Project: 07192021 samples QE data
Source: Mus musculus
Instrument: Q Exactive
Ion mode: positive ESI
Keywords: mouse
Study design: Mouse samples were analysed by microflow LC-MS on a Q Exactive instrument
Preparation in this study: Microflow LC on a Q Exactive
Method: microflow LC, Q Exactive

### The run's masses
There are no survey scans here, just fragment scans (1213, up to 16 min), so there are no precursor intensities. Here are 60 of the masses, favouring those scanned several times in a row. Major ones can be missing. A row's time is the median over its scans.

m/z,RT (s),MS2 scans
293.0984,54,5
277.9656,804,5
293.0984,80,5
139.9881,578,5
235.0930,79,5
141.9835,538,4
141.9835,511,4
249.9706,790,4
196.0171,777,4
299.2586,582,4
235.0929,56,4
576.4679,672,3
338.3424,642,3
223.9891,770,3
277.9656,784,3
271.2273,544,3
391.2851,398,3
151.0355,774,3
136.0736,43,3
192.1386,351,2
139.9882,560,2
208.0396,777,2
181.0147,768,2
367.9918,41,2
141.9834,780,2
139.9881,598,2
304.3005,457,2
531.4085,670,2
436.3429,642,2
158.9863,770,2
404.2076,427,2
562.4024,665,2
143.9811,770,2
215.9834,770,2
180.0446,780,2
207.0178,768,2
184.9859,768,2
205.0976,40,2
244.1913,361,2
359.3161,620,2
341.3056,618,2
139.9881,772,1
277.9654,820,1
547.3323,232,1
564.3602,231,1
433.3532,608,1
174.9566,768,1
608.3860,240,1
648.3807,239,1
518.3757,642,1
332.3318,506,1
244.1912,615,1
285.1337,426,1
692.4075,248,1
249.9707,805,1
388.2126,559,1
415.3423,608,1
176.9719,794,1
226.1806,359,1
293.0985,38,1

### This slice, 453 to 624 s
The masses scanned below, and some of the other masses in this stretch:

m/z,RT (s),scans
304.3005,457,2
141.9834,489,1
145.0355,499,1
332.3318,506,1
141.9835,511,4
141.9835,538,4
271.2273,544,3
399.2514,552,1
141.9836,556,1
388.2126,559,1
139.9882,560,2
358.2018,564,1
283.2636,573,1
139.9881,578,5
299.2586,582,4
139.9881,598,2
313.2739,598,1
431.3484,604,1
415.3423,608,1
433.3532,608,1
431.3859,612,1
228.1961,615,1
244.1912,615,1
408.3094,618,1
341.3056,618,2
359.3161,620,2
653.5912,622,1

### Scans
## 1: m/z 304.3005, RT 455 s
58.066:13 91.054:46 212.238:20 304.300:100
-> [M]+ of C21H38N: Benzododecinium, CCCCCCCCCCCC[N+](C)(C)Cc1ccccc1, or an isomer much like it. Class: Benzene and substituted derivatives.
Fragment ions: 58.066 = C3H8N+; 91.054 = C7H7+; 212.238 = C14H30N+; 304.300 = C21H38N+ (precursor)

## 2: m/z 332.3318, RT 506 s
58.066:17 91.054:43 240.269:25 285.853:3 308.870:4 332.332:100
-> [M]+ of C23H42N: Benzyl-dimethyl-tetradecylammonium, CCCCCCCCCCCCCC[N+](C)(C)Cc1ccccc1, or an isomer much like it. Class: Benzene and substituted derivatives.
Fragment ions: 58.066 = C3H8N+; 91.054 = C7H7+; 240.269 = C16H34N+; 332.332 = C23H42N+ (precursor)

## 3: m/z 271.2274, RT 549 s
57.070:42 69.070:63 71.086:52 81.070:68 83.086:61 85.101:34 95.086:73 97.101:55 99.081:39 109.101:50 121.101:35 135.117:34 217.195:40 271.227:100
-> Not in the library, but it fragments like FA 16:1 offset by +15.9949 = +O. (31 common, 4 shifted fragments) So [M+H]+ of C16H30O3. Reads as an extra oxygen (hydroxylated or oxidized form). The scaffold is a hypothesis.
Fragment ions: 57.070 = C4H9+; 69.070 = C5H9+; 71.086 = C5H11+; 81.070 = C6H9+; 83.086 = C6H11+; 85.101 = C6H13+; 95.086 = C7H11+; 97.101 = C7H13+; 99.081 = C6H11O+; 109.101 = C8H13+; 121.101 = C9H13+; 135.117 = C10H15+; 271.227 = C16H31O3+ (precursor)

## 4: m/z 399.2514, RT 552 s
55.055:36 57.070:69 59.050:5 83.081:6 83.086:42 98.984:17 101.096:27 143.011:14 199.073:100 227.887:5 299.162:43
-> Level 2: Tri(butoxyethyl)phosphate | C18H39O7P | [M+H]+ | O(CCCC)CCOP(=O)(OCCOCCCC)OCCOCCCC. Belongs to Organic phosphoric acids and derivatives.
Fragment ions: 55.055 = C4H7+; 57.070 = C4H9+; 59.050 = C3H7O+; 83.086 = C6H11+; 98.984 = H4O4P+; 143.011 = C2H8O5P+; 199.073 = C6H16O5P+; 299.162 = C12H28O6P+

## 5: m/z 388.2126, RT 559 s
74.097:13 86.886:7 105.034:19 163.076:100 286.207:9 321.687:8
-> Composition C22H30NO5+; not identified further.
Fragment ions: 74.097 = C4H12N+; 105.034 = C7H5O+; 163.076 = C10H11O2+

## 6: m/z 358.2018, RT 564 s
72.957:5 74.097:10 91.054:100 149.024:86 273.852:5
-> Composition C21H28NO4+; not identified further.
Fragment ions: 74.097 = C4H12N+; 91.054 = C7H7+; 149.024 = C8H5O3+

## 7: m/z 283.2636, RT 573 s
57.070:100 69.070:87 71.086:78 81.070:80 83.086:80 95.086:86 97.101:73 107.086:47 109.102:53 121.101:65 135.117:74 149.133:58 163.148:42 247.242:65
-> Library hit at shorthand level: FA 18:1 | C18H34O2 | [M+H]+. Belongs to fatty acid.
Fragment ions: 57.070 = C4H9+; 69.070 = C5H9+; 71.086 = C5H11+; 81.070 = C6H9+; 83.086 = C6H11+; 95.086 = C7H11+; 97.101 = C7H13+; 107.086 = C8H11+; 109.102 = C8H13+; 121.101 = C9H13+; 135.117 = C10H15+; 149.133 = C11H17+; 247.242 = C18H31+

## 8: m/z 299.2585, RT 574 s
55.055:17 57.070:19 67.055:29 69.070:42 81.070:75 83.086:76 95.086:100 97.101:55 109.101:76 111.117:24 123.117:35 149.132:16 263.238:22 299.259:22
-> Composition C18H35O3+; not identified further. Class: Fatty Acyls.
Fragment ions: 55.055 = C4H7+; 57.070 = C4H9+; 67.055 = C5H7+; 69.070 = C5H9+; 81.070 = C6H9+; 83.086 = C6H11+; 95.086 = C7H11+; 97.101 = C7H13+; 109.101 = C8H13+; 111.117 = C8H15+; 123.117 = C9H15+; 149.132 = C11H17+; 263.238 = C18H31O+; 299.259 = C18H35O3+ (precursor)

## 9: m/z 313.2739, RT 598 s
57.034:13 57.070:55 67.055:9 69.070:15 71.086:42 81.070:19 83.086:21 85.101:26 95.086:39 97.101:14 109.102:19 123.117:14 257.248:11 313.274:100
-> Composition C19H37O3+; not identified further. Class: Glycerolipids.
Fragment ions: 57.034 = C3H5O+; 57.070 = C4H9+; 67.055 = C5H7+; 69.070 = C5H9+; 71.086 = C5H11+; 81.070 = C6H9+; 83.086 = C6H11+; 85.101 = C6H13+; 95.086 = C7H11+; 97.101 = C7H13+; 109.102 = C8H13+; 123.117 = C9H15+; 257.248 = C16H33O2+; 313.274 = C19H37O3+ (precursor)

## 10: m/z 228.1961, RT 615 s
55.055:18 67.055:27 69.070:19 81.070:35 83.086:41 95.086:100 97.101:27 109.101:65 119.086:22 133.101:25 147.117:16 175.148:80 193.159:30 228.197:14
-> Composition C13H26NO2+; not identified further. Class: Fatty Acyls.
Fragment ions: 55.055 = C4H7+; 67.055 = C5H7+; 69.070 = C5H9+; 81.070 = C6H9+; 83.086 = C6H11+; 95.086 = C7H11+; 97.101 = C7H13+; 109.101 = C8H13+; 119.086 = C9H11+; 133.101 = C10H13+; 147.117 = C11H15+; 175.148 = C13H19+; 193.159 = C13H21O+; 228.197 = C13H26NO2+ (precursor)

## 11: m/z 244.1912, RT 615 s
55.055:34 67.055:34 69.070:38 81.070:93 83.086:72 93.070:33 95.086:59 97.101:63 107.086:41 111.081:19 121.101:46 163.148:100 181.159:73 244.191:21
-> Likely formula C13H25NO3 ([M+H]+, ion C13H26NO3+). Class: Fatty Acyls.
Structure candidates for C13H25NO3 [M+H]+, most likely first: 13-amino-13-oxotridecanoic acid, NC(=O)CCCCCCCCCCCC(=O)O (in silico) 0.13; not listed 0.87
Fragment ions: 55.055 = C4H7+; 67.055 = C5H7+; 69.070 = C5H9+; 81.070 = C6H9+; 83.086 = C6H11+; 93.070 = C7H9+; 95.086 = C7H11+; 97.101 = C7H13+; 107.086 = C8H11+; 111.081 = C7H11O+; 121.101 = C9H13+; 163.148 = C12H19+; 181.159 = C12H21O+; 244.191 = C13H26NO3+ (precursor)

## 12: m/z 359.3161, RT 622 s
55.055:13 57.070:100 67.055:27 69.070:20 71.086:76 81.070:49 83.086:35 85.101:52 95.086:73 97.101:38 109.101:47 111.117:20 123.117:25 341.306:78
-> Lipid MG 18:0 (C21H42O4, [M+H]+), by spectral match. Class: monoacylglycerol.
Fragment ions: 55.055 = C4H7+; 57.070 = C4H9+; 67.055 = C5H7+; 69.070 = C5H9+; 71.086 = C5H11+; 81.070 = C6H9+; 83.086 = C6H11+; 85.101 = C6H13+; 95.086 = C7H11+; 97.101 = C7H13+; 109.101 = C8H13+; 111.117 = C8H15+; 123.117 = C9H15+; 341.306 = C21H41O3+

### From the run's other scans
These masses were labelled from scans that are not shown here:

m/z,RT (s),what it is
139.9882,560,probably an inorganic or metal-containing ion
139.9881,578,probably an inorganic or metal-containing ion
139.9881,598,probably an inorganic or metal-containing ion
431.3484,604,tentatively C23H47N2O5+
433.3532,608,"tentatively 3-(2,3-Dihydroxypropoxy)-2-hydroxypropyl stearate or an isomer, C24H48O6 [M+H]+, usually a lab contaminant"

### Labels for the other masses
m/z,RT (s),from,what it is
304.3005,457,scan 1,"Benzododecinium or an isomer, C21H38N [M]+, usually a lab contaminant"
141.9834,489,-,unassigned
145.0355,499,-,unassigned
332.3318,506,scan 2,"Benzyl-dimethyl-tetradecylammonium or an isomer, C23H42N [M]+, usually a lab contaminant"
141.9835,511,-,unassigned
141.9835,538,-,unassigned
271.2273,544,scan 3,probably C16H30O3 [M+H]+
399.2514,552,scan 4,"putatively Tri(butoxyethyl)phosphate, C18H39O7P [M+H]+, usually a lab contaminant"
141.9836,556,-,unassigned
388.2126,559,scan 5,C22H30NO5+
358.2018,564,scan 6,C21H28NO4+
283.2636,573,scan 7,"putatively FA 18:1, C18H34O2 [M+H]+"
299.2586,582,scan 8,C18H35O3+
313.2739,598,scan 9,C19H37O3+
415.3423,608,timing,"probably [M+H-H2O]+ of the molecule that gives 433.3532 (C24H48O6), usually a lab contaminant"
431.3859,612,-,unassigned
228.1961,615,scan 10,C13H26NO2+
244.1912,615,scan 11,probably C13H25NO3 [M+H]+
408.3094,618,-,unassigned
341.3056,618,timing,probably [M+H-H2O]+ of the molecule that gives 359.3161 (putatively MG 18:0)
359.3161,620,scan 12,"putatively MG 18:0, C21H42O4 [M+H]+"
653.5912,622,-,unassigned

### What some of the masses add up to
- At 608 s, 2 masses probably come from one molecule, tentatively 3-(2,3-Dihydroxypropoxy)-2-hydroxypropyl stearate or an isomer (C24H48O6), usually a lab contaminant: 433.3532 [M+H]+ and 415.3423 [M+H-H2O]+.
- At 620 s, 2 masses probably come from one molecule, putatively MG 18:0 (C21H42O4): 359.3161 [M+H]+ and 341.3056 [M+H-H2O]+.